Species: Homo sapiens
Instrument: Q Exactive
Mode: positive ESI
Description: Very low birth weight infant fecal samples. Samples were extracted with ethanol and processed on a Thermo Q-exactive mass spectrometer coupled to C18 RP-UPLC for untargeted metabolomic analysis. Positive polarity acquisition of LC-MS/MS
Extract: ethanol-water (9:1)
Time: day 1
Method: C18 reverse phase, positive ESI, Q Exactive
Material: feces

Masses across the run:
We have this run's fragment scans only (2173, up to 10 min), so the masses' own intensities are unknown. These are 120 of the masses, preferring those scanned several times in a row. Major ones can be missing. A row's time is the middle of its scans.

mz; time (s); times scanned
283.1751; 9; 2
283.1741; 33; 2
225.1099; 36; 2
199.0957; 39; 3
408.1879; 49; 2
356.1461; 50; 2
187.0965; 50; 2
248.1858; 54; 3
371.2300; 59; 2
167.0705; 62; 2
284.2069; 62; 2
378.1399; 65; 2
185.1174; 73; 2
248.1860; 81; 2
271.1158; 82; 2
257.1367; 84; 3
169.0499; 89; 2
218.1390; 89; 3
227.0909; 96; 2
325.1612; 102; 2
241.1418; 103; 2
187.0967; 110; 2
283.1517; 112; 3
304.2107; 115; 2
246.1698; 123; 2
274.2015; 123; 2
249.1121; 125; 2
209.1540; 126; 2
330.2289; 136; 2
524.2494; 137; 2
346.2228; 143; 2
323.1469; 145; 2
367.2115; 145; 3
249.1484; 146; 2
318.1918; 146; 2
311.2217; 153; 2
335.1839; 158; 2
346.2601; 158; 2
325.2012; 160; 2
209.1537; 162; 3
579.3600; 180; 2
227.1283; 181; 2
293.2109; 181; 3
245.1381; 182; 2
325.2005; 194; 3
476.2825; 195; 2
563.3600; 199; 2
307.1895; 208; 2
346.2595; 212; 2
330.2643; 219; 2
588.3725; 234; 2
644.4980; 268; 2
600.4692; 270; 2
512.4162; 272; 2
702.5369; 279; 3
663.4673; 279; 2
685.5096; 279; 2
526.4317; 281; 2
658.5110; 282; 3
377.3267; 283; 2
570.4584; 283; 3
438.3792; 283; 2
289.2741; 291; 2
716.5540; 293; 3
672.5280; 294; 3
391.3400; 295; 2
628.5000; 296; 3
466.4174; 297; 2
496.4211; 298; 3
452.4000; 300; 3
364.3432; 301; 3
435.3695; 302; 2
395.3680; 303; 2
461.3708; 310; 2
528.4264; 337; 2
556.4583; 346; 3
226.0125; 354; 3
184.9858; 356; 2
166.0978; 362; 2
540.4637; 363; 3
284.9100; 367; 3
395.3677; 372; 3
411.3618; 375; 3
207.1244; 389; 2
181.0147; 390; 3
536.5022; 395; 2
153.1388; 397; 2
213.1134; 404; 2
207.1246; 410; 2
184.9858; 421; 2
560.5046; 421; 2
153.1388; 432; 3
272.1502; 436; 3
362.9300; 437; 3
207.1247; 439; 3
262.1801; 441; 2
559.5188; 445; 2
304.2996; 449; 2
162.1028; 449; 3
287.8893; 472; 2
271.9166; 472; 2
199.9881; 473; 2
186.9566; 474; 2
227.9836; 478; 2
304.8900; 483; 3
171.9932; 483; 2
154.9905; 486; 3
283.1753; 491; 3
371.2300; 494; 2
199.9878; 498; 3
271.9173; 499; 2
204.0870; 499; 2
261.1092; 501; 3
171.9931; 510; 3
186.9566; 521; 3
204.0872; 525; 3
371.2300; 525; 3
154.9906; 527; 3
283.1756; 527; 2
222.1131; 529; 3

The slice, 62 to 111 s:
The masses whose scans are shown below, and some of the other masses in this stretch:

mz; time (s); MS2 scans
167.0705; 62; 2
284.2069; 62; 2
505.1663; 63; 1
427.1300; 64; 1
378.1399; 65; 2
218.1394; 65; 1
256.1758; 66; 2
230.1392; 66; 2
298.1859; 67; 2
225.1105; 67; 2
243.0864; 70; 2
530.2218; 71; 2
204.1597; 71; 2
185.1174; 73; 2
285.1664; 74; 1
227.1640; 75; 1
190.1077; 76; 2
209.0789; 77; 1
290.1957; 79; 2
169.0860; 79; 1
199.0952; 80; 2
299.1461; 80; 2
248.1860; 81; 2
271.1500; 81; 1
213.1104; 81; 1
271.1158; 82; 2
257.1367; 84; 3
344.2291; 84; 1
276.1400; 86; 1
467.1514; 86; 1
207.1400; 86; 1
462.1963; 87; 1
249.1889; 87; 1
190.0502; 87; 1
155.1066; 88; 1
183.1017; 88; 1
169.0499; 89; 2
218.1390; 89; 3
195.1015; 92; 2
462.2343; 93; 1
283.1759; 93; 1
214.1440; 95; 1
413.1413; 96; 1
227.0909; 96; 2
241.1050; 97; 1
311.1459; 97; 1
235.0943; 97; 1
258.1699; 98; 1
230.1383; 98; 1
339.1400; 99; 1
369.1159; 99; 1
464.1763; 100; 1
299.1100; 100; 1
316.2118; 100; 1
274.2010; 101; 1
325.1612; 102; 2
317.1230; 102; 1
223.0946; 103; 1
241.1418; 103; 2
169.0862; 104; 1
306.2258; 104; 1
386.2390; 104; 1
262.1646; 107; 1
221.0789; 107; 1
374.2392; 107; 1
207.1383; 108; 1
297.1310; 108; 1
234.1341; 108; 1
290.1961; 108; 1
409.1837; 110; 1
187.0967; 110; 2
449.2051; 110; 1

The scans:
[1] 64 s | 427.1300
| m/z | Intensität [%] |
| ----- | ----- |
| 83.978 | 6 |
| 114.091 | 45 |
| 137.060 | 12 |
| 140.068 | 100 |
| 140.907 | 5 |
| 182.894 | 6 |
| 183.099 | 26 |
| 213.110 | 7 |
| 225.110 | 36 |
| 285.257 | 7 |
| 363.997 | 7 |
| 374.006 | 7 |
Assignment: Candidate ion formulas, none certain: C20H24N2NaO5S+, score 0.15. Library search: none.

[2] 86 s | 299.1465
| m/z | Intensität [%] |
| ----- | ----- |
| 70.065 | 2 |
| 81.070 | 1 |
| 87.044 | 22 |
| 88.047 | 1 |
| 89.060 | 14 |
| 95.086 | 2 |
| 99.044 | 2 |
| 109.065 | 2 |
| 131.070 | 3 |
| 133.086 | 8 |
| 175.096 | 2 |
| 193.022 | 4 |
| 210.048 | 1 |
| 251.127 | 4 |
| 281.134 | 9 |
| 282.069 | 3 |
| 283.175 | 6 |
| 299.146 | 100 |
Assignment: C13H24NaO6+; most likely C13H24O6 as [M+Na]+. No structure assigned. A better scan would help confirm this.
Fragment ions: 81.070 C6H9+ | 87.044 C4H7O2+ | 89.060 C4H9O2+ | 95.086 C7H11+ | 99.044 C5H7O2+ | 109.065 C7H9O+ | 131.070 C6H11O3+ | 133.086 C6H13O3+ | 175.096 C8H15O4+ | 251.127 C12H20NaO4+ (CH4O2 lost) | 299.146 C13H24NaO6+ (precursor)

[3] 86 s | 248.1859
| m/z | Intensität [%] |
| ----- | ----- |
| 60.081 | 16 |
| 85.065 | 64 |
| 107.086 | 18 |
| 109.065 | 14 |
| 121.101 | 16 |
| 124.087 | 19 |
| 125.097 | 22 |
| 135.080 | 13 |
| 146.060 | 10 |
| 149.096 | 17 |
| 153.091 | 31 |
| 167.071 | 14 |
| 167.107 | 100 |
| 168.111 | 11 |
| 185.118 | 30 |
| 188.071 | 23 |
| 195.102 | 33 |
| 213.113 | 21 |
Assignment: C12H26NO4+; most likely C12H22O4 as [M+NH4]+. No structure assigned.
Fragment ions: 85.065 C5H9O+ | 107.086 C8H11+ | 109.065 C7H9O+ | 121.101 C9H13+ | 125.097 C8H13O+ | 135.080 C9H11O+ | 149.096 C10H13O+ | 153.091 C9H13O2+ | 167.107 C10H15O2+ | 185.118 C10H17O3+

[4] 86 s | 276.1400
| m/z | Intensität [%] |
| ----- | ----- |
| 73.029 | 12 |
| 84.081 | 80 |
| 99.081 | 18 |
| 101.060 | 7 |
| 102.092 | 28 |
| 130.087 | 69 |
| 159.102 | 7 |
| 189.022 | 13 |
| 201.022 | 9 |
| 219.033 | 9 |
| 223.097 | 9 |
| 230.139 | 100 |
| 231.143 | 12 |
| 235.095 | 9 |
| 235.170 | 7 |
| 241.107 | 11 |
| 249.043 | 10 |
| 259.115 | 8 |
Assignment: Small ions: 99.081 C6H11O+, 84.081 C5H10N+, 73.029 C3H5O2+. Commonly read as 84.081 (lysine or pipecolate immonium), though other structures fit. No formula scored well. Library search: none.

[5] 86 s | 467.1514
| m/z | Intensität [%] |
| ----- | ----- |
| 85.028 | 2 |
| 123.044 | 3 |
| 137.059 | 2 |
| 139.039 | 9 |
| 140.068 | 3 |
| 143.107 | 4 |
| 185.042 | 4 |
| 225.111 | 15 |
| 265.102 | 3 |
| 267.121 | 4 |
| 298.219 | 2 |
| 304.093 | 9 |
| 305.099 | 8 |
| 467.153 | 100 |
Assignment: Best ion formula, uncertain: C20H28NaO11+. A better scan would help confirm this.
Fragment ions: 85.028 C4H5O2+ | 123.044 C7H7O2+ | 139.039 C7H7O3+ | 143.107 C8H15O2+ | 185.042 C6H10NaO5+ | 225.111 C10H18NaO4+ | 267.121 C12H20NaO5+ | 304.093 C14H17NaO6+• | 305.099 C14H18NaO6+ | 467.153 C20H28NaO11+ (precursor)

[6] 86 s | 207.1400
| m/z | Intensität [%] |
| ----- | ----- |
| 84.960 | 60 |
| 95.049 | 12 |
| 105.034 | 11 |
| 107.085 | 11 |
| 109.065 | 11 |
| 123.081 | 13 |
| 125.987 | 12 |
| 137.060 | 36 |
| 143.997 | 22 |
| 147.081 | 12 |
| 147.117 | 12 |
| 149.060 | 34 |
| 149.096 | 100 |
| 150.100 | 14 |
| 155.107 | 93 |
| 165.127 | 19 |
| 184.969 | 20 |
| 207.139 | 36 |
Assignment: Small ions: 155.107 C9H15O2+, 149.096 C10H13O+, 123.081 C8H11O+, 95.049 C6H7O+. No formula scored well. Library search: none.

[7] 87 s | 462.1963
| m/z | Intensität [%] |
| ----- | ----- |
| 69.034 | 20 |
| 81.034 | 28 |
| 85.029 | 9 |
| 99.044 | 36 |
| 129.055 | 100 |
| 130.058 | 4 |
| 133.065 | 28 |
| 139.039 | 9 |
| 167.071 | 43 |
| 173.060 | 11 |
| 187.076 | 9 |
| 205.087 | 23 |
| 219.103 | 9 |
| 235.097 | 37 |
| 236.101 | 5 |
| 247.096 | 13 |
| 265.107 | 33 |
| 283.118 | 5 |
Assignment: C20H32NO11+; most likely C20H28O11 as [M+NH4]+. No structure assigned.
Fragment ions: 69.034 C4H5O+ | 81.034 C5H5O+ | 85.029 C4H5O2+ | 99.044 C5H7O2+ | 129.055 C6H9O3+ | 133.065 C9H9O+ | 139.039 C7H7O3+ | 167.071 C9H11O3+ | 173.060 C11H9O2+ | 187.076 C12H11O2+ | 205.087 C12H13O3+ | 219.103 C13H15O3+ | 235.097 C13H15O4+ | 247.096 C14H15O4+ | 265.107 C14H17O5+ | 283.118 C14H19O6+

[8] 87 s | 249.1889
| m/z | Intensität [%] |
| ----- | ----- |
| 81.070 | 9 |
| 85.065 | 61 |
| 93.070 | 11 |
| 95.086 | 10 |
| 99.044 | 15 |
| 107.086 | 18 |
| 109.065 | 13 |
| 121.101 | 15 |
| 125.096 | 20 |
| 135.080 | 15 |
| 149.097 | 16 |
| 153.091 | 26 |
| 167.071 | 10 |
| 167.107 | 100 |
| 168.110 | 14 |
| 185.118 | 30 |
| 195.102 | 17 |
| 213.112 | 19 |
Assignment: C12H26NO4+; most likely C12H22O4 as [M+NH4]+. No structure assigned. The selected precursor is its M+1 isotope peak.

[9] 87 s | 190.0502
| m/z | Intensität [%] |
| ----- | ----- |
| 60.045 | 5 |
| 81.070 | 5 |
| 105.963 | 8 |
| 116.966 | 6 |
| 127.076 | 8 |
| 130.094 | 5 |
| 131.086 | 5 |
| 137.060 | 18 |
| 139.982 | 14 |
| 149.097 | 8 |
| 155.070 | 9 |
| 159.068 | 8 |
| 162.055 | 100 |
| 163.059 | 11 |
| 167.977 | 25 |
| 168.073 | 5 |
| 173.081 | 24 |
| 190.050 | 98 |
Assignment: C10H8NO3+; most likely C10H7NO3 as [M+H]+. No structure assigned.
Fragment ions: 162.055 C9H8NO2+ (CO lost) | 190.050 C10H8NO3+ (precursor)
Candidates for C10H7NO3 [M+H]+, with the chance of each: Kynurenic acid, O=C(O)c1cc(=O)c2ccccc2[nH]1 (0.35) | (8-hydroxyquinolin-2-yl) formate, O=COc1ccc2cccc(O)c2n1 (0.10) | 8-hydroxy-2-quinolinecarboxylic acid, O=C(O)c1ccc2cccc(O)c2n1 (0.03) | other (0.52)

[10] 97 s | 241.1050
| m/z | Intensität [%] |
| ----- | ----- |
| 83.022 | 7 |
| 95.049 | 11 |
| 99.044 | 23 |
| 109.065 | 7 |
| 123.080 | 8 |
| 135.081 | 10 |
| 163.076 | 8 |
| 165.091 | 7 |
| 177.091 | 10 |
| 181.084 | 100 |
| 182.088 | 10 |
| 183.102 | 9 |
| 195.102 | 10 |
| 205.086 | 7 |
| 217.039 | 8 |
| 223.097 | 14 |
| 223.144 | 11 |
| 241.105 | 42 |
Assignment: Best ion formula, uncertain: C10H18NaO5+. This ion alone may not settle the call.
Fragment ions: 95.049 C6H7O+ | 99.044 C5H7O2+ | 109.065 C7H9O+ | 123.080 C8H11O+ | 135.081 C9H11O+ | 163.076 C10H11O2+ | 165.091 C10H13O2+ | 181.084 C8H14NaO3+ (C2H4O2 lost) | 183.102 C10H15O3+ | 241.105 C10H18NaO5+ (precursor)

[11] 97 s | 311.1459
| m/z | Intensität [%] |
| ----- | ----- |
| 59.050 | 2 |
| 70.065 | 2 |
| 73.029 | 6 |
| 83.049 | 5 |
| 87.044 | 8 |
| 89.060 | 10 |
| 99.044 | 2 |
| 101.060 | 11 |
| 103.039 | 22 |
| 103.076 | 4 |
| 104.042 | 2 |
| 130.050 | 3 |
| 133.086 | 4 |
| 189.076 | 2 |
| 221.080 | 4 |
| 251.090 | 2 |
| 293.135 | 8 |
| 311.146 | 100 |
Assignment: Best ion formula, uncertain: C14H24NaO6+. A better scan would help confirm this.
Fragment ions: 59.050 C3H7O+ | 73.029 C3H5O2+ | 83.049 C5H7O+ | 87.044 C4H7O2+ | 89.060 C4H9O2+ | 99.044 C5H7O2+ | 101.060 C5H9O2+ | 103.039 C4H7O3+ | 103.076 C5H11O2+ | 133.086 C6H13O3+ | 189.076 C8H13O5+ | 251.090 C11H16NaO5+ (C3H8O lost) | 293.135 C14H22NaO5+ (H2O lost) | 311.146 C14H24NaO6+ (precursor)

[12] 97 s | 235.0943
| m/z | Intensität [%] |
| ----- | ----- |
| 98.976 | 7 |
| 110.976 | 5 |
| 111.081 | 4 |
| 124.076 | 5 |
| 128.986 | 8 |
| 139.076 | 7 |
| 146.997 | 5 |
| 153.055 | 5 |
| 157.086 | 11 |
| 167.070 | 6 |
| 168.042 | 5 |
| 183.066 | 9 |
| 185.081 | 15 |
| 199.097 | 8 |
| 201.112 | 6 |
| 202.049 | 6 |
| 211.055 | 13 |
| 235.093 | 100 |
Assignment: Best ion formula, uncertain: C11H16NaO4+.
Fragment ions: 111.081 C7H11O+ | 139.076 C8H11O2+ (C3H5NaO2 lost) | 153.055 C8H9O3+ (C3H7NaO lost) | 157.086 C8H13O3+ (C3H3NaO lost) | 167.070 C9H11O3+ (C2H5NaO lost) | 183.066 C9H11O4+ (C2H5Na lost) | 185.081 C9H13O4+ (C2H3Na lost) | 199.097 C10H15O4+ (CHNa lost) | 235.093 C11H16NaO4+ (precursor)

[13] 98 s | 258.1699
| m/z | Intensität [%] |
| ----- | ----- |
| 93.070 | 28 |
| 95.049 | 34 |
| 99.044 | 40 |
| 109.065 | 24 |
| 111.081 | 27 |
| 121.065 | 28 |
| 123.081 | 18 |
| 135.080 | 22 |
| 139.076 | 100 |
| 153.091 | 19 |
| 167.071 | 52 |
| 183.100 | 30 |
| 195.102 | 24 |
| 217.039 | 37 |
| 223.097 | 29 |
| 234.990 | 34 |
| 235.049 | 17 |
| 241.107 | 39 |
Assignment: C13H24NO4+; most likely C13H20O4 as [M+NH4]+. No structure assigned.
Fragment ions: 93.070 C7H9+ | 95.049 C6H7O+ | 99.044 C5H7O2+ | 109.065 C7H9O+ | 111.081 C7H11O+ | 121.065 C8H9O+ | 123.081 C8H11O+ | 135.080 C9H11O+ | 139.076 C8H11O2+ | 153.091 C9H13O2+ | 195.102 C11H15O3+

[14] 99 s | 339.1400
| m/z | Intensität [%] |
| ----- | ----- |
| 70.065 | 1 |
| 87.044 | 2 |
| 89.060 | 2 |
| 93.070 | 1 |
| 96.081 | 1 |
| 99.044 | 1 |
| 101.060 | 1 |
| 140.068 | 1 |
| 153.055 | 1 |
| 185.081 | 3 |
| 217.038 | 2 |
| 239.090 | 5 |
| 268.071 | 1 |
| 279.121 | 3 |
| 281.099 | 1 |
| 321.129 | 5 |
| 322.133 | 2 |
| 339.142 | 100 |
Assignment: Losses from the precursor: H2O to 321.129. Small ions: 96.081 C6H10N+, 93.070 C7H9+, 89.060 C4H9O2+, 87.044 C4H7O2+, 70.065 C4H8N+. Commonly read as 89.060 (polyethylene glycol unit), 70.065 (proline immonium), though other structures fit. No formula scored well. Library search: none.

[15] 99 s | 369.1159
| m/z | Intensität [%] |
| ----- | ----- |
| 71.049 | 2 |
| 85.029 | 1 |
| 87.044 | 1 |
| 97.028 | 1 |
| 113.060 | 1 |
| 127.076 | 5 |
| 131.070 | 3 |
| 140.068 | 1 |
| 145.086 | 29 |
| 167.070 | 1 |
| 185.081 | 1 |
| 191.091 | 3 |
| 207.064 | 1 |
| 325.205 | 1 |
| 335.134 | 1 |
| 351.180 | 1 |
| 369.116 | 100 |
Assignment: C15H22NaO9+; most likely C15H22O9 as [M+Na]+. No structure assigned. A better scan would help confirm this.
Fragment ions: 71.049 C4H7O+ | 113.060 C6H9O2+ | 127.076 C7H11O2+ | 131.070 C6H11O3+ | 145.086 C7H13O3+ | 185.081 C9H13O4+ | 191.091 C8H15O5+ | 369.116 C15H22NaO9+ (precursor)

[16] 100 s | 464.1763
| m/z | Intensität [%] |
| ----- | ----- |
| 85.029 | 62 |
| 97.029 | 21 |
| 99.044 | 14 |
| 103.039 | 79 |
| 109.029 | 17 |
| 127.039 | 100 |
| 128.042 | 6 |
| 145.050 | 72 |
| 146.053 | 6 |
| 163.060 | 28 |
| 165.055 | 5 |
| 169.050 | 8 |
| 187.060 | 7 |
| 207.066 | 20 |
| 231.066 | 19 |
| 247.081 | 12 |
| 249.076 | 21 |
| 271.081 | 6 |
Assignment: Tentatively COc1cc(OC2OC(COC(=O)CC(C)(O)CC(=O)O)C(O)C(O)C2O)ccc1O or a related isomer (C19H26O12, [M+NH4]+).
Fragment ions: 85.029 C4H5O2+ | 97.029 C5H5O2+ | 99.044 C5H7O2+ | 103.039 C4H7O3+ | 109.029 C6H5O2+ | 127.039 C6H7O3+ | 145.050 C6H9O4+ | 163.060 C6H11O5+ | 165.055 C9H9O3+ | 169.050 C8H9O4+ | 187.060 C8H11O5+ | 207.066 C11H11O4+ | 231.066 C13H11O4+ | 247.081 C10H15O7+ | 249.076 C13H13O5+ | 271.081 C12H15O7+
Candidates for C19H26O12 [M+NH4]+, with the chance of each: COc1cc(OC2OC(COC(=O)CC(C)(O)CC(=O)O)C(O)C(O)C2O)ccc1O (0.28) | other (0.72)

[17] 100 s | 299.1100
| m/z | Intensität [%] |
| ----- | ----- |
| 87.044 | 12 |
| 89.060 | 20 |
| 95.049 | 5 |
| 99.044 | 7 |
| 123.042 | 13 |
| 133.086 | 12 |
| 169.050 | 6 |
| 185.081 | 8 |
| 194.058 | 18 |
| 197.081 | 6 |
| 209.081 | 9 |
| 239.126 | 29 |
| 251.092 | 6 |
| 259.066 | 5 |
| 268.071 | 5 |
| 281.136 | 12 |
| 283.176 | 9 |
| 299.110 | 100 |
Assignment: Small ions: 95.049 C6H7O+, 89.060 C4H9O2+, 87.044 C4H7O2+. Commonly read as 89.060 (polyethylene glycol unit), though other structures fit. No formula scored well. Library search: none.

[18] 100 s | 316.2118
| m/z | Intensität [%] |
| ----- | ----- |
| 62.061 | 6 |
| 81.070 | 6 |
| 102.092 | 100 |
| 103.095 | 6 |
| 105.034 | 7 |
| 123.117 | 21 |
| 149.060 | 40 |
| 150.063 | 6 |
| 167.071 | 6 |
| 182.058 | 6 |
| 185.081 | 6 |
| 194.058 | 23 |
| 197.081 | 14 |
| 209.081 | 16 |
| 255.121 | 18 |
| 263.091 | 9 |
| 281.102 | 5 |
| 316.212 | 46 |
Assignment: C16H30NO5+; most likely C16H29NO5 as [M+H]+. No structure assigned. A better scan would help confirm this.
Fragment ions: 62.061 C2H8NO+ | 81.070 C6H9+ | 102.092 C5H12NO+ | 105.034 C7H5O+ | 123.117 C9H15+ | 149.060 C9H9O2+ | 167.071 C9H11O3+ | 185.081 C9H13O4+ | 316.212 C16H30NO5+ (precursor)
Candidates for C16H29NO5 [M+H]+, with the chance of each: COC(=O)CCC(=O)OCCN1C(C)(C)CC(O)CC1(C)C (0.40) | C=C(CC(=O)OC)OOCCN1C(C)(C)CC(O)CC1(C)C (0.04) | other (0.56)

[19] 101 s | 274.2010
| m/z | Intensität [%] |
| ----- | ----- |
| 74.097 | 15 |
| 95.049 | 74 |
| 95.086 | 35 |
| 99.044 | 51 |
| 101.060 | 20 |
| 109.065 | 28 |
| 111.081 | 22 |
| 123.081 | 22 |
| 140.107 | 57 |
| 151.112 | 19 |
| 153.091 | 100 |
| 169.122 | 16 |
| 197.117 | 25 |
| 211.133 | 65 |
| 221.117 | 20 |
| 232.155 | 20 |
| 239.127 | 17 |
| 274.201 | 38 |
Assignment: Ion formula C14H28NO4+; adduct and structure open. A better scan would help confirm this.
Fragment ions: 95.049 C6H7O+ | 95.086 C7H11+ | 99.044 C5H7O2+ | 101.060 C5H9O2+ | 109.065 C7H9O+ | 111.081 C7H11O+ | 123.081 C8H11O+ | 169.122 C10H17O2+ | 197.117 C11H17O3+ | 211.133 C12H19O3+ | 232.155 C11H22NO4+ (C3H6 lost) | 274.201 C14H28NO4+ (precursor)

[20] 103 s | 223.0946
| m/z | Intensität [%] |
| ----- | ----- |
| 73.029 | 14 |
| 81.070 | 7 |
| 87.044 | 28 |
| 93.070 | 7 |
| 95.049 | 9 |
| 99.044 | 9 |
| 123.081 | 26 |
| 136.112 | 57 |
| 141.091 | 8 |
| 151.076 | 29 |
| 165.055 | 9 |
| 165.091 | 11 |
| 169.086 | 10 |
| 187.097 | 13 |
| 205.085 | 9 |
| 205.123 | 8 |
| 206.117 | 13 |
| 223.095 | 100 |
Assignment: C10H16NaO4+; most likely C10H16O4 as [M+Na]+. No structure assigned. A better scan would help confirm this.
Fragment ions: 73.029 C3H5O2+ | 81.070 C6H9+ | 87.044 C4H7O2+ | 93.070 C7H9+ | 95.049 C6H7O+ | 99.044 C5H7O2+ | 123.081 C8H11O+ | 141.091 C8H13O2+ (C2H3NaO2 lost) | 151.076 C9H11O2+ | 165.091 C10H13O2+ | 169.086 C9H13O3+ (CH3NaO lost) | 187.097 C9H15O4+ (CHNa lost) | 205.085 C10H14NaO3+ (H2O lost) | 223.095 C10H16NaO4+ (precursor)

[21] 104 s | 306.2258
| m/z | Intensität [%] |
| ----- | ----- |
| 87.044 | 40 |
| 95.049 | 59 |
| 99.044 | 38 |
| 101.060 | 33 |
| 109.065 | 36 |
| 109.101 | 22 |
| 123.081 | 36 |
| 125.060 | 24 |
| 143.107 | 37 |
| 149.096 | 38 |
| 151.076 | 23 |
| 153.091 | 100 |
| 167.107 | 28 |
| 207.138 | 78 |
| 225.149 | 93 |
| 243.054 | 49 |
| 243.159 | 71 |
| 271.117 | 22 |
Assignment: Best ion formula, uncertain: C15H32NO5+. A better scan would help confirm this.
Fragment ions: 87.044 C4H7O2+ | 95.049 C6H7O+ | 99.044 C5H7O2+ | 101.060 C5H9O2+ | 109.065 C7H9O+ | 109.101 C8H13+ | 123.081 C8H11O+ | 125.060 C7H9O2+ | 143.107 C8H15O2+ | 149.096 C10H13O+ | 151.076 C9H11O2+ | 153.091 C9H13O2+ | 167.107 C10H15O2+ | 207.138 C13H19O2+ | 225.149 C13H21O3+ | 243.159 C13H23O4+

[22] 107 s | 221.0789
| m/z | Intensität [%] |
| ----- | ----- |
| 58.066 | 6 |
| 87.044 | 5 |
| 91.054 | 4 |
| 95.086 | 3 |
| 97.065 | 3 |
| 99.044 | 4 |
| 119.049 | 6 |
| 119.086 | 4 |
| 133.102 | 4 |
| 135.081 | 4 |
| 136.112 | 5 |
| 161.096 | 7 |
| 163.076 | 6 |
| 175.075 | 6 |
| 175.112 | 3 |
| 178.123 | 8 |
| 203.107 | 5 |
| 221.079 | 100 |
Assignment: Best ion formula, uncertain: C10H14NaO4+.
Fragment ions: 87.044 C4H7O2+ | 91.054 C7H7+ | 95.086 C7H11+ | 97.065 C6H9O+ | 99.044 C5H7O2+ | 119.049 C8H7O+ | 119.086 C9H11+ | 135.081 C9H11O+ (CH3NaO3 lost) | 163.076 C10H11O2+ | 221.079 C10H14NaO4+ (precursor)

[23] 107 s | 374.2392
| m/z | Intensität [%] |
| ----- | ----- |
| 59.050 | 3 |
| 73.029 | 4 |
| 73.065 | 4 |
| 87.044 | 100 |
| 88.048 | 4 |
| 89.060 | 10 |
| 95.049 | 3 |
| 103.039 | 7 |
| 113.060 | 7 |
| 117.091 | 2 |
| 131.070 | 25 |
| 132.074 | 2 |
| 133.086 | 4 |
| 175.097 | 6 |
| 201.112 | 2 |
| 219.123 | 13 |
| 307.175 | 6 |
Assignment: Best ion formula, uncertain: C15H36NO9+.
Fragment ions: 87.044 C4H7O2+ | 89.060 C4H9O2+ | 103.039 C4H7O3+ | 113.060 C6H9O2+ | 131.070 C6H11O3+ | 175.097 C8H15O4+ | 307.175 C14H27O7+
Candidates for C15H32O9 [M+NH4]+, with the chance of each: COC(O)COCCOCCOCCOCCOCCOCCO (0.41) | other (0.59)

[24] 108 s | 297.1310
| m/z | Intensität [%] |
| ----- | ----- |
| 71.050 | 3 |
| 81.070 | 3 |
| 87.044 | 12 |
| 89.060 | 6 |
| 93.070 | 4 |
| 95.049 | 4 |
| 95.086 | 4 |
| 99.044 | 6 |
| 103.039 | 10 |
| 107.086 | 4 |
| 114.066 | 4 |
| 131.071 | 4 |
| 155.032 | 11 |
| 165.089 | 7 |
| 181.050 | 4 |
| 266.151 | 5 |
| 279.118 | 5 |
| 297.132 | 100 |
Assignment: Losses from the precursor: C5H8O4 to 165.089. Small ions: 131.071 C6H11O3+, 107.086 C8H11+, 103.039 C4H7O3+, 95.086 C7H11+, 95.049 C6H7O+, 93.070 C7H9+, 89.060 C4H9O2+, 87.044 C4H7O2+, 81.070 C6H9+, 71.050 C4H7O+. Commonly read as 89.060 (polyethylene glycol unit), though other structures fit. No formula scored well. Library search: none.

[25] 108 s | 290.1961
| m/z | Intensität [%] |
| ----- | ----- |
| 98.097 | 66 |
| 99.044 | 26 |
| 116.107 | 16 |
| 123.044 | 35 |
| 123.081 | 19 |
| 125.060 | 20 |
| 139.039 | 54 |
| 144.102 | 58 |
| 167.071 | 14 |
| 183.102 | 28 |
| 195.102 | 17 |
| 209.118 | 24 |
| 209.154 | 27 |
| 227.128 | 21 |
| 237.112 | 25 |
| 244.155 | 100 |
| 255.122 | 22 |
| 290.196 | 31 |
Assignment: Best ion formula, uncertain: C14H28NO5+. A better scan would help confirm this.
Fragment ions: 98.097 C6H12N+ | 99.044 C5H7O2+ | 116.107 C6H14NO+ | 123.044 C7H7O2+ | 123.081 C8H11O+ | 125.060 C7H9O2+ | 139.039 C7H7O3+ | 144.102 C7H14NO2+ | 195.102 C11H15O3+ | 209.118 C12H17O3+ | 209.154 C13H21O2+ | 227.128 C12H19O4+ | 244.155 C12H22NO4+ (C2H6O lost) | 290.196 C14H28NO5+ (precursor)

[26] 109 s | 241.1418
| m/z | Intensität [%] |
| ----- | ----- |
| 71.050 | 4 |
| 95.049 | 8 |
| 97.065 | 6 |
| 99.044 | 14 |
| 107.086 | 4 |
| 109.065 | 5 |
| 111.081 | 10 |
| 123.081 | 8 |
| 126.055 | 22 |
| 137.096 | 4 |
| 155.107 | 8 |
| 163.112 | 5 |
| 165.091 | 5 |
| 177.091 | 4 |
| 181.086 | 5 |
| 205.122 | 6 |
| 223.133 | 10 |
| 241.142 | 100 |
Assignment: Best ion formula, uncertain: C11H22NaO4+. This ion alone may not settle the call.
Fragment ions: 71.050 C4H7O+ | 95.049 C6H7O+ | 97.065 C6H9O+ | 99.044 C5H7O2+ | 107.086 C8H11+ | 109.065 C7H9O+ | 111.081 C7H11O+ | 123.081 C8H11O+ | 137.096 C9H13O+ | 155.107 C9H15O2+ | 163.112 C11H15O+ | 241.142 C11H22NaO4+ (precursor)

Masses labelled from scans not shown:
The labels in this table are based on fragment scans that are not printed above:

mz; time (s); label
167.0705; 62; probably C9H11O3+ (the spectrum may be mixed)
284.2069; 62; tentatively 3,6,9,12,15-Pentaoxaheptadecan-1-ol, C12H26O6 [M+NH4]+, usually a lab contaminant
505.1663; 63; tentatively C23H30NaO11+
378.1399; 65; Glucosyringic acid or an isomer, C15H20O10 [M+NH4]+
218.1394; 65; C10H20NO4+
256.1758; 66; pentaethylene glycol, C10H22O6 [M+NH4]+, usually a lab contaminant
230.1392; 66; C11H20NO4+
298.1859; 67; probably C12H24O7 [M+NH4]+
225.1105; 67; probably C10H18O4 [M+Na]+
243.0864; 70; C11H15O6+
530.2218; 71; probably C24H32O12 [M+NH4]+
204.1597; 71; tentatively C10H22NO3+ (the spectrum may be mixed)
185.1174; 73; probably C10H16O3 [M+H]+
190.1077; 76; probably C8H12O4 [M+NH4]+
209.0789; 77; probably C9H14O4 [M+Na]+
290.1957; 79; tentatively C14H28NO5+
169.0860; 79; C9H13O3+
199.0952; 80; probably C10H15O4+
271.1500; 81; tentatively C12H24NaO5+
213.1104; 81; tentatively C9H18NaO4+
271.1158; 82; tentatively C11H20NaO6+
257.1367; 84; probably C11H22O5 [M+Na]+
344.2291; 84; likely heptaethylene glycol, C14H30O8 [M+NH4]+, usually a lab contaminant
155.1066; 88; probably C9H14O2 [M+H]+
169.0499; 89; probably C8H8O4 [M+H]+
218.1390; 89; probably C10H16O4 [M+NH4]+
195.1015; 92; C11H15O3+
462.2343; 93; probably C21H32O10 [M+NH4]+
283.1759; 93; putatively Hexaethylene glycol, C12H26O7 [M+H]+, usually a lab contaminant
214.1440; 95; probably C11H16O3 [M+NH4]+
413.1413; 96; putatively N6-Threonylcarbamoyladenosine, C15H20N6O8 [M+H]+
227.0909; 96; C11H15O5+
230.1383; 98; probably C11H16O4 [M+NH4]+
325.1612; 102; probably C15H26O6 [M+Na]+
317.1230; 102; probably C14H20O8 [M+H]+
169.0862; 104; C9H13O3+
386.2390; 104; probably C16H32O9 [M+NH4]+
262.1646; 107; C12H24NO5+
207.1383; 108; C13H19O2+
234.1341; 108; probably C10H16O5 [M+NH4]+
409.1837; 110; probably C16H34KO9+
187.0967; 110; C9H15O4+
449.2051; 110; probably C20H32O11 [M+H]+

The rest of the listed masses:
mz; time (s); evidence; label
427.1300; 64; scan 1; no label
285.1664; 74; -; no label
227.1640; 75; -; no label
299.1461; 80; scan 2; probably C13H24O6 [M+Na]+
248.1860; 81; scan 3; probably C12H22O4 [M+NH4]+
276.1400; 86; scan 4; no label
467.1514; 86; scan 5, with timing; probably [M+Na]+ of the molecule that gives 462.1963 (C20H28O11)
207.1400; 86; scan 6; no label
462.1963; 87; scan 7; probably C20H28O11 [M+NH4]+
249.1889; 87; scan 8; perhaps an isotope peak of C12H26NO4+
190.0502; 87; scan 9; probably C10H7NO3 [M+H]+
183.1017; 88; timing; probably [M+H-H2O]+ of the molecule that gives 218.1390 (C10H16O4)
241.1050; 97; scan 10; tentatively C10H18NaO5+
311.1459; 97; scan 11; tentatively C14H24NaO6+
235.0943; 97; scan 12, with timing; probably [M+Na]+ of the molecule that gives 230.1383 (C11H16O4)
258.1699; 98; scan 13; probably C13H20O4 [M+NH4]+
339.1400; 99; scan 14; no label
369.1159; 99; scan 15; probably C15H22O9 [M+Na]+
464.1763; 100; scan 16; tentatively COc1cc(OC2OC(COC(=O)CC(C)(O)CC(=O)O)C(O)C(O)C2O)ccc1O or an isomer, C19H26O12 [M+NH4]+
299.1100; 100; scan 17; no label
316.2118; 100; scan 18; probably C16H29NO5 [M+H]+
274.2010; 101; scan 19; probably C14H28NO4+
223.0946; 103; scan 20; probably C10H16O4 [M+Na]+
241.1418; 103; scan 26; tentatively C11H22NaO4+
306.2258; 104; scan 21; tentatively C15H32NO5+
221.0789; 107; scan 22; tentatively C10H14NaO4+
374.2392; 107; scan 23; tentatively C15H36NO9+
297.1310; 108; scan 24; no label
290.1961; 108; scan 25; tentatively C14H28NO5+

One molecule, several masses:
- At 87 s, 2 masses probably come from one molecule, C20H28O11: 462.1963 [M+NH4]+ and 467.1514 [M+Na]+.
- At 89 s, 2 masses probably come from one molecule, C10H16O4: 218.1390 [M+NH4]+ and 183.1017 [M+H-H2O]+.
- At 98 s, 2 masses probably come from one molecule, C11H16O4: 230.1383 [M+NH4]+ and 235.0943 [M+Na]+.